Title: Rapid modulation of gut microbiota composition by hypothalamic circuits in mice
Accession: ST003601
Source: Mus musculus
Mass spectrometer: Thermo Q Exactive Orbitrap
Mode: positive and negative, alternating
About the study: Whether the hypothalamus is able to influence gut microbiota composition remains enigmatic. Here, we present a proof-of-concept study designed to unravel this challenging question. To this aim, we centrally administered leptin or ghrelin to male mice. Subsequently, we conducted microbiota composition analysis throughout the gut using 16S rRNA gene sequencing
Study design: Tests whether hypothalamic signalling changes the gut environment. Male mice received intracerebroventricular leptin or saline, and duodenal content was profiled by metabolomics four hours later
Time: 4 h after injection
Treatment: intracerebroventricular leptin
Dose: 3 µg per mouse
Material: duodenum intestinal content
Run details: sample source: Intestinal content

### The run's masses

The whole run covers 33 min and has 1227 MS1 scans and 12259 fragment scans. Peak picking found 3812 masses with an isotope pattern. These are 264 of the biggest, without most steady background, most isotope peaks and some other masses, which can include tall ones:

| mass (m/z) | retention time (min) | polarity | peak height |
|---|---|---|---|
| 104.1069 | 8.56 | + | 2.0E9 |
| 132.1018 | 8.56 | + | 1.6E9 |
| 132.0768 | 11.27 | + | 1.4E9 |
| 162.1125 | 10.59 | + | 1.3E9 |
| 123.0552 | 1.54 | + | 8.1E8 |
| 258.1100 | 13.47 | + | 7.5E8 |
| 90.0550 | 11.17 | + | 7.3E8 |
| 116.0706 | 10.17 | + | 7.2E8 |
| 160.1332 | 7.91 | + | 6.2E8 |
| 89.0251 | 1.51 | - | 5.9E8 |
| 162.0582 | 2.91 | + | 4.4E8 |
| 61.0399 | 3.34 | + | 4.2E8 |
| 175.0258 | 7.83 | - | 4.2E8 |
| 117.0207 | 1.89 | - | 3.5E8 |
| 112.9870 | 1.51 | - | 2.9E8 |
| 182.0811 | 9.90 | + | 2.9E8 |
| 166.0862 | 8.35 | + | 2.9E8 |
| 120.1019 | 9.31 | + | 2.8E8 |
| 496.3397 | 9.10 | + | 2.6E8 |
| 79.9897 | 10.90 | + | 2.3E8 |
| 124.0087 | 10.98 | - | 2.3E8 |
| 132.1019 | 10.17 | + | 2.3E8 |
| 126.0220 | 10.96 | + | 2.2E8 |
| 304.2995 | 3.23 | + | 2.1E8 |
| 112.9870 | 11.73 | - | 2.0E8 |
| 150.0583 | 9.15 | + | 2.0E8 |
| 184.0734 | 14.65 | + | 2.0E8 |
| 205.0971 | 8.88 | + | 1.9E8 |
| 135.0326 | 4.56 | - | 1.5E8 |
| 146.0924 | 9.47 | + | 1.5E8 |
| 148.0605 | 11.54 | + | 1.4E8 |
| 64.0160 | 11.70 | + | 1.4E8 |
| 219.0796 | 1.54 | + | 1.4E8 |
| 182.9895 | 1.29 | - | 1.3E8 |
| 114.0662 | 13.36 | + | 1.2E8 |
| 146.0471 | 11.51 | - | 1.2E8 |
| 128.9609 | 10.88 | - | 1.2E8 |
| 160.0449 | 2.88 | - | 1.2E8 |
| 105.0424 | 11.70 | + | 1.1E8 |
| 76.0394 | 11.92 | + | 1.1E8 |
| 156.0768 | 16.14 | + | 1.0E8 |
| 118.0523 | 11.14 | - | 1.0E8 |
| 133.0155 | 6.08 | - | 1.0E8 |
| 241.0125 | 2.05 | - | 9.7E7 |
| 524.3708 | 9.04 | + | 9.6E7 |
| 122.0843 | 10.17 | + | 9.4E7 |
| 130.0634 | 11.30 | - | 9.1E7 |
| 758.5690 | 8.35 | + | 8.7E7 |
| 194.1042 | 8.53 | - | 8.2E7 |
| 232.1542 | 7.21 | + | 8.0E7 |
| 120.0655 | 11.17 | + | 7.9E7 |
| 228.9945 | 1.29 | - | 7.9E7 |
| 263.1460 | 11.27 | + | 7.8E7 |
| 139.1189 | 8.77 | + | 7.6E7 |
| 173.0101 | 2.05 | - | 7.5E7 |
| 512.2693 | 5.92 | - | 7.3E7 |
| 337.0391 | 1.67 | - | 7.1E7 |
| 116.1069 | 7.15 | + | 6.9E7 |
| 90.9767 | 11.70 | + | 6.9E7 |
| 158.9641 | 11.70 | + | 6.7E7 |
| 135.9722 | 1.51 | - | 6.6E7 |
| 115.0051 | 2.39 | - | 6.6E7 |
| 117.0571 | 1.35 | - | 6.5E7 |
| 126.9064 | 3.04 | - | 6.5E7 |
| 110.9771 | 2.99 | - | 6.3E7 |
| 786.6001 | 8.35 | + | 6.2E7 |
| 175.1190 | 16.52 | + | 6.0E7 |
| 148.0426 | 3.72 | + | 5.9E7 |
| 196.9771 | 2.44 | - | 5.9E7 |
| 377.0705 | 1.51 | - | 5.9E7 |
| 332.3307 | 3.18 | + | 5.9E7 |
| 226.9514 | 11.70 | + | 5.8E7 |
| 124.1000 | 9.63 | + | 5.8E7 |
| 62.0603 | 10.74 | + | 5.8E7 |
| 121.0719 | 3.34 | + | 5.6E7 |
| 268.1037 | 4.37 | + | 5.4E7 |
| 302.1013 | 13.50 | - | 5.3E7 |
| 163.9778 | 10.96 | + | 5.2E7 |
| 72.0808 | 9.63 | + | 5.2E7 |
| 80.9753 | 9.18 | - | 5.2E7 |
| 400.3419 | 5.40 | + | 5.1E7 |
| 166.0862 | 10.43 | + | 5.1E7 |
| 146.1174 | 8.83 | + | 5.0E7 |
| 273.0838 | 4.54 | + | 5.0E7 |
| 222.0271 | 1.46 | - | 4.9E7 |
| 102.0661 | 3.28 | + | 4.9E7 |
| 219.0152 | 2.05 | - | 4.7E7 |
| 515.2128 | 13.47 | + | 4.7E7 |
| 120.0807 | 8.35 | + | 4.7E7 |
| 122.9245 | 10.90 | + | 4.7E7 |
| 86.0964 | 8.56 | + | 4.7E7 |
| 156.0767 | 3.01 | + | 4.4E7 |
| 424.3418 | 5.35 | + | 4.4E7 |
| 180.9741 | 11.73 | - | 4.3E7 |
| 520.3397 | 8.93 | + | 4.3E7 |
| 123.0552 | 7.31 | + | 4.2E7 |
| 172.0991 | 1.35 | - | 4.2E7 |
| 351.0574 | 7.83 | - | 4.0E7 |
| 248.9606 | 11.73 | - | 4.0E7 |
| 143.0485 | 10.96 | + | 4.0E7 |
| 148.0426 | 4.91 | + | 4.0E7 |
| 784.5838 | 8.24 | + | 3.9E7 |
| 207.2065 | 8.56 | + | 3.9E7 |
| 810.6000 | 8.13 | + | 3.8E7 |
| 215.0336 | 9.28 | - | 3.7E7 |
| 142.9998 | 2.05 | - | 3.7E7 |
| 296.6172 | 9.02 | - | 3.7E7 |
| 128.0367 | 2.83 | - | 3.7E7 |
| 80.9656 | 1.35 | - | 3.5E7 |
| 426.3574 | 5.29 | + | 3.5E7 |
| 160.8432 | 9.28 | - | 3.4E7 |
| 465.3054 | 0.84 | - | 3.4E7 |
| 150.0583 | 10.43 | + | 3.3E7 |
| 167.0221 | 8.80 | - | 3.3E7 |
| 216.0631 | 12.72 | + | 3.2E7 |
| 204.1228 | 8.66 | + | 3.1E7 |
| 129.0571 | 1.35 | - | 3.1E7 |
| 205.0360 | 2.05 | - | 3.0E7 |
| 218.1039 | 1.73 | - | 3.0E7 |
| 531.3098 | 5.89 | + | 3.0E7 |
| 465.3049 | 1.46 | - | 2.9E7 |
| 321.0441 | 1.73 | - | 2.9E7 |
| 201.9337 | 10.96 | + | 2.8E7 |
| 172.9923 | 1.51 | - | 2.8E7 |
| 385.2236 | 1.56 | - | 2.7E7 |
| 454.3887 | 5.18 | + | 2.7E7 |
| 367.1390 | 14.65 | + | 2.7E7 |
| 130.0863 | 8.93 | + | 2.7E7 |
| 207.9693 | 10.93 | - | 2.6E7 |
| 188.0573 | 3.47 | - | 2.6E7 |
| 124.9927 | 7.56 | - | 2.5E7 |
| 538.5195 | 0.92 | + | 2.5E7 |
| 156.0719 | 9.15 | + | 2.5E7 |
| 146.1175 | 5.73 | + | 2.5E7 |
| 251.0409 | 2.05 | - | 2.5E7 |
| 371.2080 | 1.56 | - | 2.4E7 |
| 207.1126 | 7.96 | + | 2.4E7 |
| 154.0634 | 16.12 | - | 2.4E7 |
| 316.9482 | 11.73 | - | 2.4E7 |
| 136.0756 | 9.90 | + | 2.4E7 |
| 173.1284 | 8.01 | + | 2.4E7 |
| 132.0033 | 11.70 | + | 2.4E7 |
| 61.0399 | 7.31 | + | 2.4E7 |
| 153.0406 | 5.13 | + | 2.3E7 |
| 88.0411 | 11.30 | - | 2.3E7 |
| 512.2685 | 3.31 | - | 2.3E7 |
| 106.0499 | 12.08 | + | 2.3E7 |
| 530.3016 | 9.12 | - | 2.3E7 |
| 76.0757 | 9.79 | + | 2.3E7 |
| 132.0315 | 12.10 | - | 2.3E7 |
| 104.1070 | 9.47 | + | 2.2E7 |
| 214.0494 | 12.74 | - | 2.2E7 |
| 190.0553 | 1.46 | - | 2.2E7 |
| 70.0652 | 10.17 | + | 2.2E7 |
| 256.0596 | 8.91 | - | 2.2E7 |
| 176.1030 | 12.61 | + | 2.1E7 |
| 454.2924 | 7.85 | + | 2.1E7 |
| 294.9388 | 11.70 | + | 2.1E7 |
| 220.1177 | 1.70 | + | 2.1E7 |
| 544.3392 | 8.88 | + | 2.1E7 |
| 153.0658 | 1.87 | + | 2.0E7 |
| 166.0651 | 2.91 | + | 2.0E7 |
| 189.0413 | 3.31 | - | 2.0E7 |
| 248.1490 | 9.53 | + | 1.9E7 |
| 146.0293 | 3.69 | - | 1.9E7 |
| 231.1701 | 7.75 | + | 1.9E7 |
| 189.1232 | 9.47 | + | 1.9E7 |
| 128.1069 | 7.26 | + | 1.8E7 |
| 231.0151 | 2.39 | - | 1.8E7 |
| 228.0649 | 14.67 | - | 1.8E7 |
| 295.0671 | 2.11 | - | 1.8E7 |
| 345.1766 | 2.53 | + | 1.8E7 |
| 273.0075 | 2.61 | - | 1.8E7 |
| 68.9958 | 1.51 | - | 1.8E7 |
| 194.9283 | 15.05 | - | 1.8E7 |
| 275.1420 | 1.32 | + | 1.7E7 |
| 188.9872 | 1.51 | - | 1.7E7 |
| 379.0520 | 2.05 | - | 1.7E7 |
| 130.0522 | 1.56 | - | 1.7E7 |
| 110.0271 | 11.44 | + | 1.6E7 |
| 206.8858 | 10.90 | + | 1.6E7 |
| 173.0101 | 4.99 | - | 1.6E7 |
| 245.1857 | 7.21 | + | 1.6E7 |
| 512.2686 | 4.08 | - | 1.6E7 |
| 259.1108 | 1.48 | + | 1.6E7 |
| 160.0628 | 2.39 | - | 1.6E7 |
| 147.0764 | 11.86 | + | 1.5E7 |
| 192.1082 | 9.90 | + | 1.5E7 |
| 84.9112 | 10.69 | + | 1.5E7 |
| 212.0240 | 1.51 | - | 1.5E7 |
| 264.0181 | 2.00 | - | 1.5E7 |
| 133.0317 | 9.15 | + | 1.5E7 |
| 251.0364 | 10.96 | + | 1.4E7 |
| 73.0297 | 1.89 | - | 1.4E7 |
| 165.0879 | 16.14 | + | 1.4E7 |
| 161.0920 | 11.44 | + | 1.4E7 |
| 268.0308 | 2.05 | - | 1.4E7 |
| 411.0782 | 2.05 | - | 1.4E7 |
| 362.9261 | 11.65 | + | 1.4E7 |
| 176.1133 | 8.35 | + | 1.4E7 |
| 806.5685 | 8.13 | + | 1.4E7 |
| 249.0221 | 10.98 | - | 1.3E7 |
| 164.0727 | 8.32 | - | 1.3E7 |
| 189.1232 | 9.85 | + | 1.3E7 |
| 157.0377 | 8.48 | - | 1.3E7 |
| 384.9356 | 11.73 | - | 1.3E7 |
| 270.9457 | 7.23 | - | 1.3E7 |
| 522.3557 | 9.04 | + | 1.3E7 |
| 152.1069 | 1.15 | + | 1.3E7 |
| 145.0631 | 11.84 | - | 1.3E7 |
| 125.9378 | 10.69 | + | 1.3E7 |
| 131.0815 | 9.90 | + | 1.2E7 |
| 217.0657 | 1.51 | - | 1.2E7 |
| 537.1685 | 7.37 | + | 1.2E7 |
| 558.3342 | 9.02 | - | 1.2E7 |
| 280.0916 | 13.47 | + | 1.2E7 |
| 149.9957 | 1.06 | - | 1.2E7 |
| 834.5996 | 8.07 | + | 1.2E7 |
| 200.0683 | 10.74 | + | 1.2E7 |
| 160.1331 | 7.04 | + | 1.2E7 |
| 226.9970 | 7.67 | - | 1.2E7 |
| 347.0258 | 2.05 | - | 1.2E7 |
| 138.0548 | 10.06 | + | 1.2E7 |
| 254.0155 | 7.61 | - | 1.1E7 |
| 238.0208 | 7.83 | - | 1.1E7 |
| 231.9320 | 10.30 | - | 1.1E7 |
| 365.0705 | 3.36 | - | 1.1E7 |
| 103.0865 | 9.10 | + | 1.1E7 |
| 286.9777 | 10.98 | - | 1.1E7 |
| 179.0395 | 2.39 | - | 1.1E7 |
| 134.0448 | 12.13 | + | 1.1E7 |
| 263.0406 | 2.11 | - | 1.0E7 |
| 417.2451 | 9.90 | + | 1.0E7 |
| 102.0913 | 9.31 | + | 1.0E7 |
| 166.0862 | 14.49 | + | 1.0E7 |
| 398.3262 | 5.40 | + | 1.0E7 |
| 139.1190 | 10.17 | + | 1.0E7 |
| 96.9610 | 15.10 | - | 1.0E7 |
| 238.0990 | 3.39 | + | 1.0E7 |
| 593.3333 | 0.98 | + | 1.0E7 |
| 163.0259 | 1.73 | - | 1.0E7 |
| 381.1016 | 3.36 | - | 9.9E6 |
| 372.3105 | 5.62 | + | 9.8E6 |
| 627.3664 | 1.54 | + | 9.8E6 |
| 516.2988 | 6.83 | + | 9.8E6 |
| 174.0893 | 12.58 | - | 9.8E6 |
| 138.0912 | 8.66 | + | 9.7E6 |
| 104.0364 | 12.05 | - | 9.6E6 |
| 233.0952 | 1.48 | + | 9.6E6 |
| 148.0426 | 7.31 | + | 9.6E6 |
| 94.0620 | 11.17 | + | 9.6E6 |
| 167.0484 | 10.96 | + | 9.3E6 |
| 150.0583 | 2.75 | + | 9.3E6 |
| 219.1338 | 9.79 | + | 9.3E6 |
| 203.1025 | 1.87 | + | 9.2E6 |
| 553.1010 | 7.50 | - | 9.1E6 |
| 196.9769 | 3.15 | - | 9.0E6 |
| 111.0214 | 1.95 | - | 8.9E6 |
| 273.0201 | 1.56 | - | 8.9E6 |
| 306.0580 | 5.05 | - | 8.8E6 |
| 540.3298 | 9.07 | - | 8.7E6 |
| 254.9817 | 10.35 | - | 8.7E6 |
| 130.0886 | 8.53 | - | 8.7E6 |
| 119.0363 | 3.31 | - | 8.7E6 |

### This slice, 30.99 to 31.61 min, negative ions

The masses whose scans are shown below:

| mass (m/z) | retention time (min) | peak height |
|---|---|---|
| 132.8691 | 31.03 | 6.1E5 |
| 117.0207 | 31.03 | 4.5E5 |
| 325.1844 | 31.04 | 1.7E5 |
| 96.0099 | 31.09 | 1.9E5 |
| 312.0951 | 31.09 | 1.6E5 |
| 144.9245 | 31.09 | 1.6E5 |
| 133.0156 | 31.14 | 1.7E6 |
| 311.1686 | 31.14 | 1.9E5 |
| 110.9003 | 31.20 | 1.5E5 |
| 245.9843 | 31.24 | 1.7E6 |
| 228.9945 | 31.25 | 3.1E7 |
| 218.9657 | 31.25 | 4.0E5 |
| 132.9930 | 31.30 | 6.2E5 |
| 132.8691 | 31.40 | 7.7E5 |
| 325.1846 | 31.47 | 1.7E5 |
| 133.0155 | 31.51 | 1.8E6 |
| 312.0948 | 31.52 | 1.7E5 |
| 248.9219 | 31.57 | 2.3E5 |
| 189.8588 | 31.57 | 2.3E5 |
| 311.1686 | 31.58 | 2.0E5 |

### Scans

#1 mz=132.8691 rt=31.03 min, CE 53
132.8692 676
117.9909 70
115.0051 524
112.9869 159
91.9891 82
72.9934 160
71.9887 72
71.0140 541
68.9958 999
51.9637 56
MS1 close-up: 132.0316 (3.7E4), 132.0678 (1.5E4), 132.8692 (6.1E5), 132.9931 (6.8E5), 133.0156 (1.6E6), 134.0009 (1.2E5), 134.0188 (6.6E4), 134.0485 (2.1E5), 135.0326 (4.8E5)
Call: Unassigned. The spectrum may be mixed.

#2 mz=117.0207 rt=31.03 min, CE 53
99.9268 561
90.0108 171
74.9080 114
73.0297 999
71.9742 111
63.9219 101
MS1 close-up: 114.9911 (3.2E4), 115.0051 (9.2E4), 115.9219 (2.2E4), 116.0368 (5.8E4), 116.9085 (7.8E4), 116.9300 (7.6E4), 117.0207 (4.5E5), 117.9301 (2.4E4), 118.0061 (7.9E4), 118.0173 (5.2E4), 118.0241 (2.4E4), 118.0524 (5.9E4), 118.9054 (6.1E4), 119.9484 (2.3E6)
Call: Precursor loses HCN to 90.0108. Fragments with one fitting formula: 73.0297 C3H5O2-.

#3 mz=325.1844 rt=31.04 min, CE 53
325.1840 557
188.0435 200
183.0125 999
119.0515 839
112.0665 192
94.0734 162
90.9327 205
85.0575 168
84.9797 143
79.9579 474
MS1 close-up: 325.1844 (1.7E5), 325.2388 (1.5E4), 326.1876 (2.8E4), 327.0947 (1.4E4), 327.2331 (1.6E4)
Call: The ion is C18H29O3S-. A better scan would help confirm this.

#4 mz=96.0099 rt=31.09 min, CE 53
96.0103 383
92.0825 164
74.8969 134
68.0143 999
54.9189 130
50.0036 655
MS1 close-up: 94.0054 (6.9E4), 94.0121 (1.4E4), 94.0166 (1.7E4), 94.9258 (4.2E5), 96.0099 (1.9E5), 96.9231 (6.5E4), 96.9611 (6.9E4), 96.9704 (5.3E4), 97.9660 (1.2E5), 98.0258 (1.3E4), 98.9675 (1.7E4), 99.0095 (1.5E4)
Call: Precursor loses CO to 68.0143, CH2O2 to 50.0036. Fragments with one fitting formula: 68.0143 C3H2NO-.

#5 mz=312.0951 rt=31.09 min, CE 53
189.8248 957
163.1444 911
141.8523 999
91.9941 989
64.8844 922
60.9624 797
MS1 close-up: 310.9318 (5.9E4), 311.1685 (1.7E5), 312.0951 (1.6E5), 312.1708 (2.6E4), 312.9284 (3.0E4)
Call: Tentative composition C11H14N5O6-. A better scan would help confirm this. Much of the strong signal is not assigned to this ion.

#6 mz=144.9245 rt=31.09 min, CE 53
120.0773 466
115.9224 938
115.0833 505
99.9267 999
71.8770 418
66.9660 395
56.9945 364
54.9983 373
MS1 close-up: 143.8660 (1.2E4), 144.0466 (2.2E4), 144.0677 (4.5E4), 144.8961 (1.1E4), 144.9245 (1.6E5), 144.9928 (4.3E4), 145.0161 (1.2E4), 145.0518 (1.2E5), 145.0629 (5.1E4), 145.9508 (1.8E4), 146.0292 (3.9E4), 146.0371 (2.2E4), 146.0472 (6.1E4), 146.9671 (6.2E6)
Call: Likely inorganic or metal-containing ion. A better scan would help confirm this. The spectrum may be mixed.

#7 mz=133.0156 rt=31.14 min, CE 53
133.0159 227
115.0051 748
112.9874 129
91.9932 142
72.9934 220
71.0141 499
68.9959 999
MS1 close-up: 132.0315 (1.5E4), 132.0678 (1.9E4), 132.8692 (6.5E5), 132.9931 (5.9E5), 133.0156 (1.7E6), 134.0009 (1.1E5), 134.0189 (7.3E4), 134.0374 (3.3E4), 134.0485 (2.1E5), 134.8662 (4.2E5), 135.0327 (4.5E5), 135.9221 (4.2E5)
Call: Tentative composition C5HN4O-. A better scan would help confirm this. Much of the strong signal is not assigned to this ion.

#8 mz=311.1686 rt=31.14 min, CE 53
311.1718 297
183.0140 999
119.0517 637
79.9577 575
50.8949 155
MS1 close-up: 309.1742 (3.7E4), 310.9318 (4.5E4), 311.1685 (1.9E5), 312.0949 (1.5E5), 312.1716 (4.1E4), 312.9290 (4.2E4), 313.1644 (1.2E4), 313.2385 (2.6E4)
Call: The ion is C17H27O3S-. A better scan would help confirm this.

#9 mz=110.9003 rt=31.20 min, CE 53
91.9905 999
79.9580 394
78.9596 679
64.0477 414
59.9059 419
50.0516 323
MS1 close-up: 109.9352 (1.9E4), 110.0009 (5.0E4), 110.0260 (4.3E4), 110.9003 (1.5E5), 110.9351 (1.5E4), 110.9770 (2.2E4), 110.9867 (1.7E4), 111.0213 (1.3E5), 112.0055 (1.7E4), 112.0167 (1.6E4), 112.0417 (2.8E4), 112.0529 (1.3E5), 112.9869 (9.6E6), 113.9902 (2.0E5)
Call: Likely inorganic or metal-containing ion. A better scan would help confirm this. The spectrum may be mixed.

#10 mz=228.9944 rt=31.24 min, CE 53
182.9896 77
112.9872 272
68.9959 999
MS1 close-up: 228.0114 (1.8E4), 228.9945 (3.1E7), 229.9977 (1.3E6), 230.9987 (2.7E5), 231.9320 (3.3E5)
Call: Tentative composition C4H3F6O4-.
Fragment ions: 182.9896 C3HF6O2- (loss of CH2O2); 68.9959 CF3-

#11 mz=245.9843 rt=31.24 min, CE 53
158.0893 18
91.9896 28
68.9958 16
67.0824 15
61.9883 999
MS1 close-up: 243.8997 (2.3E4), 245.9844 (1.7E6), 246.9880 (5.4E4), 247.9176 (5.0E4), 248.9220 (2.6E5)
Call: Candidate ion formulas, none certain: C4H9NO7PS-, score 0.22.

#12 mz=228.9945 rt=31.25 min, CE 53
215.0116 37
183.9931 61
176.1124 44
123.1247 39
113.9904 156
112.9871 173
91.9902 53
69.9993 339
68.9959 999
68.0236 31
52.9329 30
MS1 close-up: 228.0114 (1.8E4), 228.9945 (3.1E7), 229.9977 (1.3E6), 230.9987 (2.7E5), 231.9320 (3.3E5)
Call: The ion is C4H3F6O4-. Class: Organooxygen compounds. A better scan would help confirm this.
Fragment ions: 68.9959 CF3-

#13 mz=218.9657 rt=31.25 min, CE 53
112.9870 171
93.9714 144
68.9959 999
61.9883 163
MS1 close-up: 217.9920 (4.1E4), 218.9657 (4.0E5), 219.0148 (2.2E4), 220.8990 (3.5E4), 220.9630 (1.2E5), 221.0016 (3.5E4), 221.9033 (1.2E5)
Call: Tentative composition C3H2ClF6O2-. A better scan would help confirm this.
Fragment ions: 68.9959 CF3-

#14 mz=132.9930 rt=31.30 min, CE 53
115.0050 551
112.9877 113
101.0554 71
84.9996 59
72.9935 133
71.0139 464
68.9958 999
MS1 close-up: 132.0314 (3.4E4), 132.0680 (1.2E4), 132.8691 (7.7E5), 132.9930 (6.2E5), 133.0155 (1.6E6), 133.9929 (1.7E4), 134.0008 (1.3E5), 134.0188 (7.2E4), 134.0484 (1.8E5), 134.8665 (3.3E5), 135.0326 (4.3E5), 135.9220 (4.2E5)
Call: Fragments with one fitting formula: 71.0139 C3H3O2-. The spectrum may be mixed.

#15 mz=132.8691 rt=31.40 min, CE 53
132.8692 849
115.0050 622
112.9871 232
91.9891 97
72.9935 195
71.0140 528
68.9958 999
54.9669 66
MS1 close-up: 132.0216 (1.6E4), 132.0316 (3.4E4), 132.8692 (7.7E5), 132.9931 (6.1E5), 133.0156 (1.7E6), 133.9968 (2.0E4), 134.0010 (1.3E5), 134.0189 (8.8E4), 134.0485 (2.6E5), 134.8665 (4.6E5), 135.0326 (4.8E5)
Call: No annotation. The spectrum may be mixed.

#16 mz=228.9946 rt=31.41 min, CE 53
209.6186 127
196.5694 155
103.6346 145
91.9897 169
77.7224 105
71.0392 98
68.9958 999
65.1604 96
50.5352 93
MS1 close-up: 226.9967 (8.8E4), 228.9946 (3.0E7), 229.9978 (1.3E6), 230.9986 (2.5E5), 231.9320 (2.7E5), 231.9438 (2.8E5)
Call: The ion is C4H3F6O4-. Class: Organooxygen compounds. A better scan would help confirm this.
Fragment ions: 68.9958 CF3-

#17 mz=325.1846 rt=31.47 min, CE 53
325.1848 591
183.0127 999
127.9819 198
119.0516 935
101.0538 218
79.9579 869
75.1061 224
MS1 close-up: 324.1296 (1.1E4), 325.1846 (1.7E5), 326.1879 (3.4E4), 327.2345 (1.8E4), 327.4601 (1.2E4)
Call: Ion C18H29O3S-, likely [M-H]- of C18H30O3S; structure open. A better scan would help confirm this.
Fragment ions: 325.1848 precursor; 183.0127 C8H7O3S-
Candidates for C18H30O3S [M-H]-, with the chance of each: 4-dodecan-3-ylbenzenesulfonic acid, CCCCCCCCCC(CC)c1ccc(S(=O)(=O)O)cc1, p=0.06; 4-dodecan-5-ylbenzenesulfonic acid, CCCCCCCC(CCCC)c1ccc(S(=O)(=O)O)cc1, p=0.03; 4-dodecan-2-ylbenzenesulfonic acid, CCCCCCCCCCC(C)c1ccc(S(=O)(=O)O)cc1, p=0.03; 4-dodecan-4-ylbenzenesulfonic acid, CCCCCCCCC(CCC)c1ccc(S(=O)(=O)O)cc1, p=0.03; 4-dodecan-6-ylbenzenesulfonic acid, CCCCCCC(CCCCC)c1ccc(S(=O)(=O)O)cc1, p=0.03; something else, p=0.82

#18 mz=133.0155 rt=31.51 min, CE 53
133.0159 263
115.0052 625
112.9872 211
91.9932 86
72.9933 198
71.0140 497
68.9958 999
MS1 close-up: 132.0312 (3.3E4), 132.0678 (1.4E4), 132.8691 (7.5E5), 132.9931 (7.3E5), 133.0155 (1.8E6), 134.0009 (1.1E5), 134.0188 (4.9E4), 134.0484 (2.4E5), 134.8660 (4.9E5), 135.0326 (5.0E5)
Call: Tentative composition C5HN4O-. A better scan would help confirm this. Much of the strong signal is not assigned to this ion.

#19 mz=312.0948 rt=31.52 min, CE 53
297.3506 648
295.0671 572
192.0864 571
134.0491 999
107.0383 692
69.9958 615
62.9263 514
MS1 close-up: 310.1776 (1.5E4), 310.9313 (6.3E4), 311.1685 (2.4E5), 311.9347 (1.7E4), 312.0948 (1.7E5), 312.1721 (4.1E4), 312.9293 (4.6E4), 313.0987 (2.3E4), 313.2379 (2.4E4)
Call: Tentative composition C11H14N5O6-.

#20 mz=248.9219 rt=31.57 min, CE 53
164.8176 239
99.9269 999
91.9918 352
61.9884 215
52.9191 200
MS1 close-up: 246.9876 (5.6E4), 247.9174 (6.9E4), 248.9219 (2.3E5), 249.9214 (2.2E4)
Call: Likely inorganic or metal-containing ion.

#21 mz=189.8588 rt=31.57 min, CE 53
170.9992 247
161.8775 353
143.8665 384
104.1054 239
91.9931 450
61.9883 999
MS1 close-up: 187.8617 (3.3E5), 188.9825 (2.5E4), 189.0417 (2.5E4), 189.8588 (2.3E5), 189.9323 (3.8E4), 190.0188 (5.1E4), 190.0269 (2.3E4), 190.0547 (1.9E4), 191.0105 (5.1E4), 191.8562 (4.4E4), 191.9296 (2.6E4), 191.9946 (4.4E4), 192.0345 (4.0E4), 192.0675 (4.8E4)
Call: Likely inorganic or metal-containing ion. A better scan would help confirm this.

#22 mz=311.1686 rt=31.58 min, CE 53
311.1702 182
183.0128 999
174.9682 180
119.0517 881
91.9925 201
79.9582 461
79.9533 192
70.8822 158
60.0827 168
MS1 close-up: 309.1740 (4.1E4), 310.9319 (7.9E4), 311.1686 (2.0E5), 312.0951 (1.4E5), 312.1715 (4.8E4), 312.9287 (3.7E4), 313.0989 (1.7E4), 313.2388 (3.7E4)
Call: Ion C17H27O3S-, likely [M-H]- of C17H28O3S; structure open.

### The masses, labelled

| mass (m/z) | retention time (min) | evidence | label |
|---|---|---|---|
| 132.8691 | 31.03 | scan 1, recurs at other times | no label (perhaps background, or a peak's tail) |
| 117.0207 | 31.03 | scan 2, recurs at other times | no label (perhaps background, or a peak's tail) |
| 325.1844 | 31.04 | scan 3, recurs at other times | probably C18H29O3S- (perhaps background, or a peak's tail) |
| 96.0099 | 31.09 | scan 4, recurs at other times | no label (perhaps background, or a peak's tail) |
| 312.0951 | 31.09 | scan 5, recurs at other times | tentatively C11H14N5O6- (the spectrum may be mixed) (perhaps background, or a peak's tail) |
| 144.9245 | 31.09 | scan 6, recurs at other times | probably an inorganic or metal-containing ion (perhaps background, or a peak's tail) |
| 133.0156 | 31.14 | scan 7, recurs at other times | tentatively C5HN4O- (the spectrum may be mixed) (perhaps background, or a peak's tail) |
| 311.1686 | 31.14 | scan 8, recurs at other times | probably C17H27O3S- (perhaps background, or a peak's tail) |
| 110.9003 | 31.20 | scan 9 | probably an inorganic or metal-containing ion |
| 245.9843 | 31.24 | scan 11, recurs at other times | no label (perhaps background, or a peak's tail) |
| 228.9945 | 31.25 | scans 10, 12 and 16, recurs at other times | tentatively C4H3F6O4- (perhaps background, or a peak's tail) |
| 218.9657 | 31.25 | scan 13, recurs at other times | tentatively C3H2ClF6O2- (perhaps background, or a peak's tail) |
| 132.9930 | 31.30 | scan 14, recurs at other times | no label (perhaps background, or a peak's tail) |
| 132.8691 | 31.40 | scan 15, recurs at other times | no label (perhaps background, or a peak's tail) |
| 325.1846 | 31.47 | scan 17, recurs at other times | probably C18H30O3S [M-H]- (perhaps background, or a peak's tail) |
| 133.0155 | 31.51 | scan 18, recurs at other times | tentatively C5HN4O- (the spectrum may be mixed) (perhaps background, or a peak's tail) |
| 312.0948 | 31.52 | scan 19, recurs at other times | tentatively C11H14N5O6- (perhaps background, or a peak's tail) |
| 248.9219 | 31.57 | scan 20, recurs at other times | probably an inorganic or metal-containing ion (perhaps background, or a peak's tail) |
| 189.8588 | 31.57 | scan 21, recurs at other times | probably an inorganic or metal-containing ion (perhaps background, or a peak's tail) |
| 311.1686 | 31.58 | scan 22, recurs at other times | probably C17H28O3S [M-H]- (perhaps background, or a peak's tail) |